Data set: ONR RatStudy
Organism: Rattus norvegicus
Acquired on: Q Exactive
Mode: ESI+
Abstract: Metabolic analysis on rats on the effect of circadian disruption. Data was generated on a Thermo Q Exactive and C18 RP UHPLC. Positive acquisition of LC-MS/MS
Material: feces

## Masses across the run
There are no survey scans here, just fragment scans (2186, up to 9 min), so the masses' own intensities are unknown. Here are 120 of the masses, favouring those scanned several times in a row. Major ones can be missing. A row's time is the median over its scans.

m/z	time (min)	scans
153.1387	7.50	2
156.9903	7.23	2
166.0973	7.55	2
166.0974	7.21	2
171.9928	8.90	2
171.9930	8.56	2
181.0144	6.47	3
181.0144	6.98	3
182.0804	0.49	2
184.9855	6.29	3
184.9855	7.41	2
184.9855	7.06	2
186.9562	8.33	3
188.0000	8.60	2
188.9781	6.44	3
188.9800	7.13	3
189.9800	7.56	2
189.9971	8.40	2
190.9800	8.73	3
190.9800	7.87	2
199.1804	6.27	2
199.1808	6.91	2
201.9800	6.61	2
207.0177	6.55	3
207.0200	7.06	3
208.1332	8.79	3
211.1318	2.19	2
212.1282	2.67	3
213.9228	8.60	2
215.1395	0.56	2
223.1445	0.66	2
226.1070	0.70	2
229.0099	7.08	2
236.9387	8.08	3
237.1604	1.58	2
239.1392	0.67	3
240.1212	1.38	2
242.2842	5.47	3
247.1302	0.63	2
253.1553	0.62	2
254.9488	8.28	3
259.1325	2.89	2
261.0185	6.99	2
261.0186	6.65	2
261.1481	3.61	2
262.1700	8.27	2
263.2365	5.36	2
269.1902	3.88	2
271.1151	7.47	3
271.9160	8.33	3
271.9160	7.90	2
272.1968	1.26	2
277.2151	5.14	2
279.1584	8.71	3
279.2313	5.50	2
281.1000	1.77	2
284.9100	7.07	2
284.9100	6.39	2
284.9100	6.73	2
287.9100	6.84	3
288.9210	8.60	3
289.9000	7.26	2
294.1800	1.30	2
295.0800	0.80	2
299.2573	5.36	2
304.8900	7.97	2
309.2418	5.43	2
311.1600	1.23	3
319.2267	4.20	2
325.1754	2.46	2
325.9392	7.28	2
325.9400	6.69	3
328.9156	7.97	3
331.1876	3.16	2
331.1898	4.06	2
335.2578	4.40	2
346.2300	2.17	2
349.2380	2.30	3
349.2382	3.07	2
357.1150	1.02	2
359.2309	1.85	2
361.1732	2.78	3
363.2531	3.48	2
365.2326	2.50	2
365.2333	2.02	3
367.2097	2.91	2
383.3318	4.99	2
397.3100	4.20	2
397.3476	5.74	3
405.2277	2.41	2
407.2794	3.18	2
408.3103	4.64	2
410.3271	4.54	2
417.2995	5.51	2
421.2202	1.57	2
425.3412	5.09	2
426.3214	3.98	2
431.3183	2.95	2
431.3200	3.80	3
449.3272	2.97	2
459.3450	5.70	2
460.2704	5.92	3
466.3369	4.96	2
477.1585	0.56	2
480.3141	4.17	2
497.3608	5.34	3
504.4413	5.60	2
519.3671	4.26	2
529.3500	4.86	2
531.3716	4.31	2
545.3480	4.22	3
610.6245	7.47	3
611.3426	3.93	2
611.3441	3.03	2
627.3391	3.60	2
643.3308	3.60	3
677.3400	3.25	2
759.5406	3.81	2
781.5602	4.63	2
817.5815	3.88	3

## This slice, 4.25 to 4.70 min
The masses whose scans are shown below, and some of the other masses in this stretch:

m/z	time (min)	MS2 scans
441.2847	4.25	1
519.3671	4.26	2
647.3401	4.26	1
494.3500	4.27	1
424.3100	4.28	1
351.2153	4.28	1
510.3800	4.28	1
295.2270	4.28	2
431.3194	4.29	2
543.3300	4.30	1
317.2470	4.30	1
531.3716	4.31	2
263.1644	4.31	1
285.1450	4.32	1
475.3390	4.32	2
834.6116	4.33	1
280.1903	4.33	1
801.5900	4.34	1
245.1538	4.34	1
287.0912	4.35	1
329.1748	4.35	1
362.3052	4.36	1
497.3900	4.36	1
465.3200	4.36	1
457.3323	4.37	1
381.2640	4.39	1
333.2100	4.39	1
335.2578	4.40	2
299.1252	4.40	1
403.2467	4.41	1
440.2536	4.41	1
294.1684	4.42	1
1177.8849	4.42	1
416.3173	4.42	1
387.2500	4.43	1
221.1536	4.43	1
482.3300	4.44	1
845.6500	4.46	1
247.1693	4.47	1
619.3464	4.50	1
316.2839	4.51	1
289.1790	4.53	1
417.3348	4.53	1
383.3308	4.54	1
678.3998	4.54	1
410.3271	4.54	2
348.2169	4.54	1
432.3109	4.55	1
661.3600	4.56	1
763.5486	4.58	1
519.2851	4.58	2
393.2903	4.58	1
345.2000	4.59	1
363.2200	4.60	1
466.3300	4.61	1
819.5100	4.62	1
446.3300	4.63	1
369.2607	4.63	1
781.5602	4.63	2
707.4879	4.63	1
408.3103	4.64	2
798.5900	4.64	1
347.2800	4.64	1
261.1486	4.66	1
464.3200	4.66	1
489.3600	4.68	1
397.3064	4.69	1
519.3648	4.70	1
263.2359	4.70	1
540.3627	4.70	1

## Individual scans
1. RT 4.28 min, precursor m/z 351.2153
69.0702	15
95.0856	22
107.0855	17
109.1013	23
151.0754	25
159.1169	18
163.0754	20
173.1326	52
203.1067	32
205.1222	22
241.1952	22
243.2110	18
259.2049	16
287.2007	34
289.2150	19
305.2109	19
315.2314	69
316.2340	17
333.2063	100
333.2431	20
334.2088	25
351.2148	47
C20H31O5+; most likely C20H30O5 as [M+H]+. No structure assigned. (p = 0.83).
Fragment ions:
  m/z 69.0702 C5H9+
  m/z 95.0856 C7H11+
  m/z 107.0855 C8H11+
  m/z 109.1013 C8H13+
  m/z 151.0754 C9H11O2+
  m/z 159.1169 C12H15+
  m/z 163.0754 C10H11O2+
  m/z 173.1326 C13H17+
  m/z 203.1067 C13H15O2+
  m/z 205.1222 C13H17O2+
  m/z 241.1952 C18H25+
  m/z 243.2110 C18H27+
  m/z 259.2049 C18H27O+
  m/z 287.2007 C19H27O2+
  m/z 289.2150 C19H29O2+
  m/z 305.2109 C19H29O3+
  m/z 333.2063 C20H29O4+
  m/z 351.2148 C20H31O5+ precursor

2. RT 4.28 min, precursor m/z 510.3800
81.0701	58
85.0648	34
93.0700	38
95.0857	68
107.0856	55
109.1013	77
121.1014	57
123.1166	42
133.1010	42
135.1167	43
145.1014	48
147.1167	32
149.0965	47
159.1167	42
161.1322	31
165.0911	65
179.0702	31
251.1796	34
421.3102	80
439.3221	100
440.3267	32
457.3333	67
C29H52NO6+; most likely C29H48O6 as [M+NH4]+. No structure assigned. (p = 0.91).
Fragment ions:
  m/z 81.0701 C6H9+
  m/z 85.0648 C5H9O+
  m/z 93.0700 C7H9+
  m/z 95.0857 C7H11+
  m/z 107.0856 C8H11+
  m/z 109.1013 C8H13+
  m/z 123.1166 C9H15+
  m/z 133.1010 C10H13+
  m/z 135.1167 C10H15+
  m/z 145.1014 C11H13+
  m/z 147.1167 C11H15+
  m/z 149.0965 C10H13O+
  m/z 159.1167 C12H15+
  m/z 161.1322 C12H17+
  m/z 165.0911 C10H13O2+
  m/z 179.0702 C10H11O3+
  m/z 251.1796 C19H23+
  m/z 421.3102 C29H41O2+
  m/z 439.3221 C29H43O3+
  m/z 457.3333 C29H45O4+

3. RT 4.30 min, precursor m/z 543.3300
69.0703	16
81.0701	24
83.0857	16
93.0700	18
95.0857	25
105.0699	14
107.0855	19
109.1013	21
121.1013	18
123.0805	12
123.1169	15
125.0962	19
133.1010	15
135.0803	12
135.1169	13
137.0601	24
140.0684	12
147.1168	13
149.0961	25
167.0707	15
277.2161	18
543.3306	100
C30H48NaO7+; most likely C30H48O7 as [M+Na]+. No structure assigned. (p = 0.75).
Fragment ions:
  m/z 69.0703 C5H9+
  m/z 81.0701 C6H9+
  m/z 83.0857 C6H11+
  m/z 93.0700 C7H9+
  m/z 95.0857 C7H11+
  m/z 105.0699 C8H9+
  m/z 107.0855 C8H11+
  m/z 109.1013 C8H13+
  m/z 123.0805 C8H11O+
  m/z 123.1169 C9H15+
  m/z 125.0962 C8H13O+
  m/z 133.1010 C10H13+
  m/z 135.0803 C9H11O+
  m/z 135.1169 C10H15+
  m/z 137.0601 C8H9O2+
  m/z 147.1168 C11H15+
  m/z 149.0961 C10H13O+
  m/z 167.0707 C9H11O3+
  m/z 277.2161 C18H29O2+
  m/z 543.3306 C30H48NaO7+ precursor

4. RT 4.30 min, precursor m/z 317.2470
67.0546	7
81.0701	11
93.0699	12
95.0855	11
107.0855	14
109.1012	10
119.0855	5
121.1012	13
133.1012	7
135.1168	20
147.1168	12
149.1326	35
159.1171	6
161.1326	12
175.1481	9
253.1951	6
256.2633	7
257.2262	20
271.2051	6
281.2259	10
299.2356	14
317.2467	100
The ion is C21H33O2+. (p = 1.00). Class: Steroids and steroid derivatives.
Fragment ions:
  m/z 67.0546 C5H7+
  m/z 81.0701 C6H9+
  m/z 93.0699 C7H9+
  m/z 95.0855 C7H11+
  m/z 107.0855 C8H11+
  m/z 109.1012 C8H13+
  m/z 119.0855 C9H11+
  m/z 133.1012 C10H13+
  m/z 135.1168 C10H15+
  m/z 147.1168 C11H15+
  m/z 149.1326 C11H17+
  m/z 159.1171 C12H15+
  m/z 161.1326 C12H17+
  m/z 175.1481 C13H19+
  m/z 253.1951 C19H25+
  m/z 257.2262 C19H29+
  m/z 271.2051 C19H27O+
  m/z 281.2259 C21H29+
  m/z 299.2356 C21H31O+
  m/z 317.2467 C21H33O2+ precursor

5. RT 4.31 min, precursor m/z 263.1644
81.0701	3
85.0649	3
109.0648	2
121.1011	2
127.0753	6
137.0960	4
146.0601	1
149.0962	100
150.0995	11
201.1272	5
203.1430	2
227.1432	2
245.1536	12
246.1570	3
The ion is C16H23O3+. (p = 1.00).
Fragment ions:
  m/z 127.0753 C7H11O2+
  m/z 137.0960 C9H13O+
  m/z 149.0962 C10H13O+
  m/z 201.1272 C14H17O+
  m/z 245.1536 C16H21O2+

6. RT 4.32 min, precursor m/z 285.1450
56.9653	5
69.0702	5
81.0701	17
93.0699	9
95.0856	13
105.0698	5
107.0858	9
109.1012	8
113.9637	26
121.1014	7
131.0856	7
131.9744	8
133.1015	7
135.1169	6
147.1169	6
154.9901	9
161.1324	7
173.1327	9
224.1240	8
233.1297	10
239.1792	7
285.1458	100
C16H22NaO3+; most likely C16H22O3 as [M+Na]+. No structure assigned. Another ion of the same compound would help confirm this. (p = 0.91).
Fragment ions:
  m/z 69.0702 C5H9+
  m/z 81.0701 C6H9+
  m/z 93.0699 C7H9+
  m/z 95.0856 C7H11+
  m/z 105.0698 C8H9+
  m/z 107.0858 C8H11+
  m/z 109.1012 C8H13+
  m/z 131.0856 C10H11+
  m/z 133.1015 C10H13+
  m/z 135.1169 C10H15+
  m/z 147.1169 C11H15+
  m/z 161.1324 C12H17+
  m/z 173.1327 C13H17+
  m/z 285.1458 C16H22NaO3+ precursor

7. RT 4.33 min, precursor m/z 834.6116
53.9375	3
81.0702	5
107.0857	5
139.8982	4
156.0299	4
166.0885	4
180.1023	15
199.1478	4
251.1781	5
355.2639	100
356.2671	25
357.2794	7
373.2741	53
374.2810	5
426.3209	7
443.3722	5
The ion is C48H84NO10+. (p = 0.95).
Fragment ions:
  m/z 81.0702 C6H9+
  m/z 107.0857 C8H11+
  m/z 180.1023 C10H14NO2+
  m/z 251.1781 C19H23+
  m/z 355.2639 C24H35O2+
  m/z 357.2794 C24H37O2+
  m/z 373.2741 C24H37O3+
  m/z 426.3209 C24H44NO5+
  m/z 443.3722 C26H51O5+

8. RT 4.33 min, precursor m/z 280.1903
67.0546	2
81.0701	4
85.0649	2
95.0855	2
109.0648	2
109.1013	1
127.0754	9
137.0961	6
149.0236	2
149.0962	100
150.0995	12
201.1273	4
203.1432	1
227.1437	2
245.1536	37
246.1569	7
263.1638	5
Appears at about the same time as scan 6, and the two masses fit one molecule, C16H22O3, as [M+Na]+ there and [M+NH4]+ here. The ion is then C16H26NO3+.
Fragment ions:
  m/z 127.0754 C7H11O2+
  m/z 137.0961 C9H13O+
  m/z 149.0962 C10H13O+
  m/z 245.1536 C16H21O2+
  m/z 263.1638 C16H23O3+

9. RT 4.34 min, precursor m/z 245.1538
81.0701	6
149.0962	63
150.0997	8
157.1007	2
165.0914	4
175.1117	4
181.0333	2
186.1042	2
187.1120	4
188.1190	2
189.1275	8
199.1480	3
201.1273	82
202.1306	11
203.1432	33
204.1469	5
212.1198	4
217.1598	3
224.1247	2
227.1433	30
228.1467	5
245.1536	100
The ion is C16H21O2+. (p = 1.00). Class: Benzopyrans.
Fragment ions:
  m/z 81.0701 C6H9+
  m/z 149.0962 C10H13O+
  m/z 165.0914 C10H13O2+
  m/z 175.1117 C12H15O+
  m/z 187.1120 C13H15O+
  m/z 189.1275 C13H17O+
  m/z 201.1273 C14H17O+
  m/z 203.1432 C14H19O+
  m/z 217.1598 C15H21O+
  m/z 227.1433 C16H19O+
  m/z 245.1536 C16H21O2+ precursor

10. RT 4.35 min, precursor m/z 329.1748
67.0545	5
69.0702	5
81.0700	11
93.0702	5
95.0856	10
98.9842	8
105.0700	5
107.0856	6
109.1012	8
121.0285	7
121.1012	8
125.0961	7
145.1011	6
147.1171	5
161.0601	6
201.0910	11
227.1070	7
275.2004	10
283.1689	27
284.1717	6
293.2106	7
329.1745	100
C20H25O4+; most likely C20H24O4 as [M+H]+. No structure assigned. (p = 0.82).
Fragment ions:
  m/z 67.0545 C5H7+
  m/z 69.0702 C5H9+
  m/z 81.0700 C6H9+
  m/z 93.0702 C7H9+
  m/z 95.0856 C7H11+
  m/z 105.0700 C8H9+
  m/z 107.0856 C8H11+
  m/z 109.1012 C8H13+
  m/z 121.0285 C7H5O2+
  m/z 125.0961 C8H13O+
  m/z 145.1011 C11H13+
  m/z 147.1171 C11H15+
  m/z 161.0601 C10H9O2+
  m/z 201.0910 C13H13O2+
  m/z 227.1070 C15H15O2+
  m/z 283.1689 C19H23O2+
  m/z 329.1745 C20H25O4+ precursor
Possible structures for C20H24O4 [M+H]+ (probability):
  CC1(C(=O)O)CCCC2(C)C3=C(CCC12)C(=O)c1occc1CC3 (0.24)
  CC1OC(=O)c2cc3c(cc21)CCC1C(C)(C(=O)O)CCCC31C (0.04)
  other (0.72)

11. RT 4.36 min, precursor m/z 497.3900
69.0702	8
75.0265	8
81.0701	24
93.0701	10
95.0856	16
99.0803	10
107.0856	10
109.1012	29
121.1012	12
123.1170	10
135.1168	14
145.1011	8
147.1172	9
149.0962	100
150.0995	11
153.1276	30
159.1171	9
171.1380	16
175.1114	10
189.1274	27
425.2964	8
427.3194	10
Small ions: 159.1171 C12H15+, 147.1172 C11H15+, 145.1011 C11H13+, 135.1168 C10H15+, 123.1170 C9H15+, 109.1012 C8H13+, 107.0856 C8H11+, 95.0856 C7H11+, 93.0701 C7H9+, 81.0701 C6H9+, 69.0702 C5H9+.

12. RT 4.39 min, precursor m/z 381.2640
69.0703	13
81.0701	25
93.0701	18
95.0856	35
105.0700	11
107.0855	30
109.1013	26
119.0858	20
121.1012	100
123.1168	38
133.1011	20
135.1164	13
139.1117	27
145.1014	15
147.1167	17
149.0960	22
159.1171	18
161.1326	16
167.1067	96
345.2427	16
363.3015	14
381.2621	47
Ion formula probably C22H37O5+. (p = 0.70).
Fragment ions:
  m/z 69.0703 C5H9+
  m/z 81.0701 C6H9+
  m/z 93.0701 C7H9+
  m/z 95.0856 C7H11+
  m/z 105.0700 C8H9+
  m/z 107.0855 C8H11+
  m/z 109.1013 C8H13+
  m/z 119.0858 C9H11+
  m/z 123.1168 C9H15+
  m/z 133.1011 C10H13+
  m/z 135.1164 C10H15+
  m/z 139.1117 C9H15O+
  m/z 145.1014 C11H13+
  m/z 147.1167 C11H15+
  m/z 149.0960 C10H13O+
  m/z 159.1171 C12H15+
  m/z 161.1326 C12H17+
  m/z 167.1067 C10H15O2+
  m/z 345.2427 C22H33O3+
  m/z 381.2621 C22H37O5+ precursor

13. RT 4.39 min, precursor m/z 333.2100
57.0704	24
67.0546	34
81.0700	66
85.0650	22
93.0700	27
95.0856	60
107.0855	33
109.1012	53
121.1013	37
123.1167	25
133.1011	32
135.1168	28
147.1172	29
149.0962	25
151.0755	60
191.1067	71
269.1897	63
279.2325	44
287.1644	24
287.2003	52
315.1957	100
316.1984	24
Small ions: 147.1172 C11H15+, 135.1168 C10H15+, 133.1011 C10H13+, 123.1167 C9H15+, 109.1012 C8H13+, 107.0855 C8H11+, 95.0856 C7H11+, 93.0700 C7H9+, 81.0700 C6H9+, 67.0546 C5H7+, 57.0704 C4H9+.

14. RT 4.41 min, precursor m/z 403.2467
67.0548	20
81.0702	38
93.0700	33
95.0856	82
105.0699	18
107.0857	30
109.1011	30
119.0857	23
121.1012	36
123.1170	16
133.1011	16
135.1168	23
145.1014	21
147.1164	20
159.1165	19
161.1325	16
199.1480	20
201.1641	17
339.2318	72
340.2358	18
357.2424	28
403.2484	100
C24H35O5+; most likely C24H34O5 as [M+H]+. No structure assigned. (p = 0.71).
Fragment ions:
  m/z 67.0548 C5H7+
  m/z 81.0702 C6H9+
  m/z 93.0700 C7H9+
  m/z 95.0856 C7H11+
  m/z 105.0699 C8H9+
  m/z 107.0857 C8H11+
  m/z 109.1011 C8H13+
  m/z 119.0857 C9H11+
  m/z 123.1170 C9H15+
  m/z 133.1011 C10H13+
  m/z 135.1168 C10H15+
  m/z 145.1014 C11H13+
  m/z 147.1164 C11H15+
  m/z 159.1165 C12H15+
  m/z 161.1325 C12H17+
  m/z 199.1480 C15H19+
  m/z 201.1641 C15H21+
  m/z 339.2318 C23H31O2+
  m/z 357.2424 C23H33O3+
  m/z 403.2484 C24H35O5+ precursor

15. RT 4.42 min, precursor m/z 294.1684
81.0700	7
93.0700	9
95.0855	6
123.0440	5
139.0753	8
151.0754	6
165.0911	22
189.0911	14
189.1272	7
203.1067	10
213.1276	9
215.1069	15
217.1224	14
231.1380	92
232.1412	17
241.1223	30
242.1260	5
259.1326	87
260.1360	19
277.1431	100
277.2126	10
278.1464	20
C16H24NO4+; most likely C16H20O4 as [M+NH4]+. No structure assigned. A better scan would help confirm this. (p = 0.83).
Fragment ions:
  m/z 81.0700 C6H9+
  m/z 93.0700 C7H9+
  m/z 95.0855 C7H11+
  m/z 123.0440 C7H7O2+
  m/z 139.0753 C8H11O2+
  m/z 151.0754 C9H11O2+
  m/z 165.0911 C10H13O2+
  m/z 189.0911 C12H13O2+
  m/z 189.1272 C13H17O+
  m/z 203.1067 C13H15O2+
  m/z 213.1276 C15H17O+
  m/z 215.1069 C14H15O2+
  m/z 217.1224 C14H17O2+
  m/z 231.1380 C15H19O2+
  m/z 241.1223 C16H17O2+
  m/z 259.1326 C16H19O3+
  m/z 277.1431 C16H21O4+
Possible structures for C16H20O4 [M+NH4]+ (probability):
  CC1=C(C)C(=O)C(CCC2(C)CCC(=O)O2)=C(C)C1=O (0.21)
  other (0.79)

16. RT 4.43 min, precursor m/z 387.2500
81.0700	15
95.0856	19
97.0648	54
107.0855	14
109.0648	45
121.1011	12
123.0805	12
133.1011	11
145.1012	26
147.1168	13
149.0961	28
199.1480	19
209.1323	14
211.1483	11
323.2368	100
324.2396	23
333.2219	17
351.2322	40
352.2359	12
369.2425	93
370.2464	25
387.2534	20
C24H35O4+; most likely C24H34O4 as [M+H]+. No structure assigned. (p = 0.94). Class: Steroids and steroid derivatives.
Fragment ions:
  m/z 81.0700 C6H9+
  m/z 95.0856 C7H11+
  m/z 97.0648 C6H9O+
  m/z 107.0855 C8H11+
  m/z 109.0648 C7H9O+
  m/z 123.0805 C8H11O+
  m/z 133.1011 C10H13+
  m/z 145.1012 C11H13+
  m/z 147.1168 C11H15+
  m/z 149.0961 C10H13O+
  m/z 199.1480 C15H19+
  m/z 209.1323 C16H17+
  m/z 211.1483 C16H19+
  m/z 323.2368 C23H31O+
  m/z 333.2219 C24H29O+
  m/z 351.2322 C24H31O2+
  m/z 369.2425 C24H33O3+
  m/z 387.2534 C24H35O4+ precursor
Possible structures for C24H34O4 [M+H]+ (probability):
  3,12-Dioxochol-4-en-24-oic Acid, CC(CCC(=O)O)C1CCC2C3CCC4=CC(=O)CCC4(C)C3CC(=O)C12C (0.40)
  CC12CCC(=O)C=C1CCC1C2CCC2(C)C1C1CCC1C2(O)CCC(=O)O (0.03)
  other (0.57)

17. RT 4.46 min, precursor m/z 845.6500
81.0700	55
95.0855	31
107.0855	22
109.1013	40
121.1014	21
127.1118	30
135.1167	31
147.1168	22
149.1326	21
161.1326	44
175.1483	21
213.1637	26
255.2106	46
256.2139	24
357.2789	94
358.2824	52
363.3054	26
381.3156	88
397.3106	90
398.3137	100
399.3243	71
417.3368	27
Small ions: 161.1326 C12H17+, 149.1326 C11H17+, 147.1168 C11H15+, 135.1167 C10H15+, 109.1013 C8H13+, 107.0855 C8H11+, 95.0855 C7H11+, 81.0700 C6H9+.

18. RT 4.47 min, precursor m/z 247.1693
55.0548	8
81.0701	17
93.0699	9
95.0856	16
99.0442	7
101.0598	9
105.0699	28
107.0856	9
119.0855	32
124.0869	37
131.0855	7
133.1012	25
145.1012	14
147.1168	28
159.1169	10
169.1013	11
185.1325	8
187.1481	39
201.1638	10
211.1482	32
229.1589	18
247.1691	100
The ion is C16H23O2+. (p = 1.00).
Fragment ions:
  m/z 55.0548 C4H7+
  m/z 81.0701 C6H9+
  m/z 93.0699 C7H9+
  m/z 95.0856 C7H11+
  m/z 99.0442 C5H7O2+
  m/z 101.0598 C5H9O2+
  m/z 105.0699 C8H9+
  m/z 107.0856 C8H11+
  m/z 119.0855 C9H11+
  m/z 131.0855 C10H11+
  m/z 133.1012 C10H13+
  m/z 145.1012 C11H13+
  m/z 147.1168 C11H15+
  m/z 159.1169 C12H15+
  m/z 169.1013 C13H13+
  m/z 185.1325 C14H17+
  m/z 187.1481 C14H19+
  m/z 201.1638 C15H21+
  m/z 211.1482 C16H19+
  m/z 229.1589 C16H21O+
  m/z 247.1691 C16H23O2+ precursor

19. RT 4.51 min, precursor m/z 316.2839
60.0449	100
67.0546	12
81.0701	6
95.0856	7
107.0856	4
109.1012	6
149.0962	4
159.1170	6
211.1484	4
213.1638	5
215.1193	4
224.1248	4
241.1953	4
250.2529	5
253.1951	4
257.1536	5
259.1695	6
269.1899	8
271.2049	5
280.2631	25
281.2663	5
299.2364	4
C18H38NO3+; most likely C18H37NO3 as [M+H]+. No structure assigned. (p = 0.95).
Fragment ions:
  m/z 60.0449 C2H6NO+
  m/z 67.0546 C5H7+
  m/z 81.0701 C6H9+
  m/z 95.0856 C7H11+
  m/z 107.0856 C8H11+
  m/z 109.1012 C8H13+
  m/z 159.1170 C12H15+
  m/z 250.2529 C17H32N+
  m/z 280.2631 C18H34NO+

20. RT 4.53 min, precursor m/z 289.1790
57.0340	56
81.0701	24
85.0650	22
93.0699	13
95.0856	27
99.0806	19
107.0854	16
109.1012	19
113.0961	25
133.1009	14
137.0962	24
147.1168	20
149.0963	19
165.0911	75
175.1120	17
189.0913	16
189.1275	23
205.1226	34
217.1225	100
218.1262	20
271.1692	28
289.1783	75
The ion is C18H25O3+. (p = 0.99).
Fragment ions:
  m/z 57.0340 C3H5O+
  m/z 81.0701 C6H9+
  m/z 85.0650 C5H9O+
  m/z 93.0699 C7H9+
  m/z 95.0856 C7H11+
  m/z 99.0806 C6H11O+
  m/z 107.0854 C8H11+
  m/z 109.1012 C8H13+
  m/z 113.0961 C7H13O+
  m/z 133.1009 C10H13+
  m/z 137.0962 C9H13O+
  m/z 147.1168 C11H15+
  m/z 149.0963 C10H13O+
  m/z 165.0911 C10H13O2+
  m/z 175.1120 C12H15O+
  m/z 189.0913 C12H13O2+
  m/z 189.1275 C13H17O+
  m/z 205.1226 C13H17O2+
  m/z 217.1225 C14H17O2+
  m/z 271.1692 C18H23O2+
  m/z 289.1783 C18H25O3+ precursor

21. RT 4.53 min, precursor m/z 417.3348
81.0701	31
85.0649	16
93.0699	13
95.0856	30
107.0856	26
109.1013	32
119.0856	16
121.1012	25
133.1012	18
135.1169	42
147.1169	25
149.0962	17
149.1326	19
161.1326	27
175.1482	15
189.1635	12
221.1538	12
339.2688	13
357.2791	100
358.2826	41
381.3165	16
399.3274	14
The ion is C27H45O3+. (p = 0.99).
Fragment ions:
  m/z 81.0701 C6H9+
  m/z 85.0649 C5H9O+
  m/z 93.0699 C7H9+
  m/z 95.0856 C7H11+
  m/z 107.0856 C8H11+
  m/z 109.1013 C8H13+
  m/z 119.0856 C9H11+
  m/z 133.1012 C10H13+
  m/z 135.1169 C10H15+
  m/z 147.1169 C11H15+
  m/z 149.0962 C10H13O+
  m/z 149.1326 C11H17+
  m/z 161.1326 C12H17+
  m/z 175.1482 C13H19+
  m/z 189.1635 C14H21+
  m/z 221.1538 C14H21O2+
  m/z 339.2688 C24H35O+
  m/z 357.2791 C24H37O2+
  m/z 381.3165 C27H41O+
  m/z 399.3274 C27H43O2+
Possible structures for C27H46O4 [M+H-H2O]+ (probability):
  CC(C)OC1CC2CC(O)CCC2(C)C2CCC3(C)C(C(C)CCC(=O)O)CCC3C12 (0.07)
  CC(C)OC(=O)CCC(C)C1CCC2C3C(O)CC4CC(O)CCC4(C)C3CCC12C (0.05)
  CC(C)OC1CCC2(C)C(C1)CC(O)C1C2CCC2(C)C(C(C)CCC(=O)O)CCC12 (0.05)
  other (0.83)

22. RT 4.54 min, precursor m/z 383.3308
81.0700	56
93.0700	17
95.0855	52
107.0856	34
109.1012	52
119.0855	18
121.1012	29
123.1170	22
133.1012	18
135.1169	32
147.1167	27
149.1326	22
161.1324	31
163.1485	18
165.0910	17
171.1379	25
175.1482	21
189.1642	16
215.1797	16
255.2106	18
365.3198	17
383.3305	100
The ion is C27H43O+. (p = 0.97).
Fragment ions:
  m/z 81.0700 C6H9+
  m/z 93.0700 C7H9+
  m/z 95.0855 C7H11+
  m/z 107.0856 C8H11+
  m/z 109.1012 C8H13+
  m/z 119.0855 C9H11+
  m/z 123.1170 C9H15+
  m/z 133.1012 C10H13+
  m/z 135.1169 C10H15+
  m/z 147.1167 C11H15+
  m/z 149.1326 C11H17+
  m/z 161.1324 C12H17+
  m/z 163.1485 C12H19+
  m/z 175.1482 C13H19+
  m/z 189.1642 C14H21+
  m/z 215.1797 C16H23+
  m/z 255.2106 C19H27+
  m/z 365.3198 C27H41+
  m/z 383.3305 C27H43O+ precursor

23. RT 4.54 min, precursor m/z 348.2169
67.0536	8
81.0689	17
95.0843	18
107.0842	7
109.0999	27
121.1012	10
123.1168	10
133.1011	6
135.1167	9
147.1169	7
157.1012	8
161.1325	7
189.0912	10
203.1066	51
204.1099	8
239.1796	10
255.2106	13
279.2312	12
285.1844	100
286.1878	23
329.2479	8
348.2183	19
C20H30NO4+; most likely C20H26O4 as [M+NH4]+. No structure assigned. (p = 0.94). Class: Prenol lipids.
Fragment ions:
  m/z 67.0536 C5H7+
  m/z 81.0689 C6H9+
  m/z 123.1168 C9H15+
  m/z 133.1011 C10H13+
  m/z 135.1167 C10H15+
  m/z 147.1169 C11H15+
  m/z 157.1012 C12H13+
  m/z 161.1325 C12H17+
  m/z 189.0912 C12H13O2+
  m/z 203.1066 C13H15O2+
  m/z 239.1796 C18H23+
  m/z 255.2106 C19H27+
  m/z 285.1844 C19H25O2+
  m/z 348.2183 C20H30NO4+ precursor
Possible structures for C20H26O4 [M+NH4]+ (probability):
  CC(C(=O)O)c1ccc2c(c1)CCC1C(C)(C(=O)O)CCCC21C (0.36)
  other (0.64)

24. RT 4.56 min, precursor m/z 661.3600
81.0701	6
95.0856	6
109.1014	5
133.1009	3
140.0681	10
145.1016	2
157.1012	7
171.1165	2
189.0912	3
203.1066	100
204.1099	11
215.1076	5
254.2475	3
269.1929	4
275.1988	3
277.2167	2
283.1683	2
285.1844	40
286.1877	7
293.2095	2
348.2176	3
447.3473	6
Small ions: 157.1012 C12H13+, 109.1014 C8H13+, 95.0856 C7H11+, 81.0701 C6H9+.

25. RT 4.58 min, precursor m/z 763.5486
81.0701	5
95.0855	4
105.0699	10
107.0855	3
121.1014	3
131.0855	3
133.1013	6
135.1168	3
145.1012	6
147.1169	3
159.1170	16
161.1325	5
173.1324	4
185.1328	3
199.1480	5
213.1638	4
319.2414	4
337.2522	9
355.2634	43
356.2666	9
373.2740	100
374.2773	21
C48H75O7+ fits the precursor's mass; [M+H]+ of C48H74O7. Structure not assigned.
Fragment ions:
  m/z 81.0701 C6H9+
  m/z 105.0699 C8H9+
  m/z 133.1013 C10H13+
  m/z 145.1012 C11H13+
  m/z 159.1170 C12H15+
  m/z 161.1325 C12H17+
  m/z 173.1324 C13H17+
  m/z 199.1480 C15H19+
  m/z 213.1638 C16H21+
  m/z 319.2414 C24H31+
  m/z 337.2522 C24H33O+
  m/z 355.2634 C24H35O2+
  m/z 373.2740 C24H37O3+

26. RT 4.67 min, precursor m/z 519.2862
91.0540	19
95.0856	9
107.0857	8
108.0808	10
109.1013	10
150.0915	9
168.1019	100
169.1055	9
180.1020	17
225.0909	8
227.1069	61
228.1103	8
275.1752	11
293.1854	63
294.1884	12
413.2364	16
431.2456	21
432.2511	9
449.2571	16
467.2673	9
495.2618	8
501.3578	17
Small ions: 109.1013 C8H13+, 108.0808 C7H10N+, 107.0857 C8H11+, 95.0856 C7H11+, 91.0540 C7H7+. Commonly read as 91.0540 (benzyl or tropylium), though other structures fit.

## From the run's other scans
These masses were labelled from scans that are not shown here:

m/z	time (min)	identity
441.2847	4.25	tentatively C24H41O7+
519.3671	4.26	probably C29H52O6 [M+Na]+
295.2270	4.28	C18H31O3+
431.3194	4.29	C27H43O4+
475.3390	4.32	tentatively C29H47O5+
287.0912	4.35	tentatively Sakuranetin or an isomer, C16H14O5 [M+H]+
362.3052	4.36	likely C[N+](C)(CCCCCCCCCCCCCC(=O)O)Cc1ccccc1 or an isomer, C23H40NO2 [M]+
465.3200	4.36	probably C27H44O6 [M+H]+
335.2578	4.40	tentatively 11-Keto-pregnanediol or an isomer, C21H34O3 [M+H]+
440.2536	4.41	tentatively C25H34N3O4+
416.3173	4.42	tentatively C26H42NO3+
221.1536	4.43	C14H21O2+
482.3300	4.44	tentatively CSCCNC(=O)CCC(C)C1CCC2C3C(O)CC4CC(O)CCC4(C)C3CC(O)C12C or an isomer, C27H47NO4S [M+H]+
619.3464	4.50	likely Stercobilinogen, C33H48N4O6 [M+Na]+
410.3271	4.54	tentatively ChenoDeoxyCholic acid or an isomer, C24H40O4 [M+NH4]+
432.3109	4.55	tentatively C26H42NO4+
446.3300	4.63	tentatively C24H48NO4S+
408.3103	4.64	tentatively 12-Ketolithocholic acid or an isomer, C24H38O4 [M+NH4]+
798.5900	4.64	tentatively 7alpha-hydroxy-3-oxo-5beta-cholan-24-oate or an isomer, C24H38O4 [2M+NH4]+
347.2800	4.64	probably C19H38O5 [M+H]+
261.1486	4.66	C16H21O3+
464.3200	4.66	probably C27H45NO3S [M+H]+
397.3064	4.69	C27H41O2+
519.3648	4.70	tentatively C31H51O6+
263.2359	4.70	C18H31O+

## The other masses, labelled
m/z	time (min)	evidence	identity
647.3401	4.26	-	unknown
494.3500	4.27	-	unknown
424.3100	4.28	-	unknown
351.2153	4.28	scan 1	probably C20H30O5 [M+H]+
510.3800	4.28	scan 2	probably C29H48O6 [M+NH4]+
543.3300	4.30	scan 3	probably C30H48O7 [M+Na]+
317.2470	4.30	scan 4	C21H33O2+
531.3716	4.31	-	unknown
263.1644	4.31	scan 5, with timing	probably [M+H]+ of the molecule that gives 285.1450 (C16H22O3)
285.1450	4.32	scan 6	probably C16H22O3 [M+Na]+
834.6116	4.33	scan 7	C48H84NO10+
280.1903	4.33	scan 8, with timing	probably [M+NH4]+ of the molecule that gives 285.1450 (C16H22O3)
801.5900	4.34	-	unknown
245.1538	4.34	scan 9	C16H21O2+
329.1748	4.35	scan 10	probably C20H24O4 [M+H]+
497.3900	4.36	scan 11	unknown
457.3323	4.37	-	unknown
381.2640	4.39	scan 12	tentatively C22H37O5+
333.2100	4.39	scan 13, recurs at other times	unknown (perhaps background, or a peak's tail)
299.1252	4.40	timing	probably [M+Na]+ of the molecule that gives 294.1684 (C16H20O4)
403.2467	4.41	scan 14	probably C24H34O5 [M+H]+
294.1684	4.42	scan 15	probably C16H20O4 [M+NH4]+
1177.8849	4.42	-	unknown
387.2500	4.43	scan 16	probably C24H34O4 [M+H]+
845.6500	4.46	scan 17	unknown
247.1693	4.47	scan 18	C16H23O2+
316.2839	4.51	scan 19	probably C18H37NO3 [M+H]+
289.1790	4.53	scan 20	C18H25O3+
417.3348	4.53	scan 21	C27H45O3+
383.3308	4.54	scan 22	C27H43O+
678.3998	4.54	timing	probably [2M+NH4]+ of the molecule that gives 348.2169 (C20H26O4)
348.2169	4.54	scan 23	probably C20H26O4 [M+NH4]+
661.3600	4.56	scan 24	unknown
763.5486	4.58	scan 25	probably C48H74O7 [M+H]+
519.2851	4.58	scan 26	unknown
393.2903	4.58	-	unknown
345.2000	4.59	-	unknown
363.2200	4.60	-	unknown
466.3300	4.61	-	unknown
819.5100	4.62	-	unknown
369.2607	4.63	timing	probably [M+Na]+ of the molecule that gives 347.2800 (C19H38O5)
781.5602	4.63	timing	probably [2M+H]+ of the molecule that gives 408.3103 (tentatively 12-Ketolithocholic acid or an isomer)
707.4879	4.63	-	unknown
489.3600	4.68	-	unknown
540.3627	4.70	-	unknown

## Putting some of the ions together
- At 4.32 min, 3 masses probably come from one molecule, C16H22O3: 285.1450 [M+Na]+, 263.1644 [M+H]+ and 280.1903 [M+NH4]+.
- At 4.42 min, 2 masses probably come from one molecule, C16H20O4: 294.1684 [M+NH4]+ and 299.1252 [M+Na]+.
- At 4.54 min, 2 masses probably come from one molecule, C20H26O4: 348.2169 [M+NH4]+ and 678.3998 [2M+NH4]+.
- At 4.64 min, 2 masses probably come from one molecule, tentatively 12-Ketolithocholic acid or an isomer (C24H38O4): 408.3103 [M+NH4]+ and 781.5602 [2M+H]+.
- At 4.64 min, 2 masses probably come from one molecule, C19H38O5: 347.2800 [M+H]+ and 369.2607 [M+Na]+.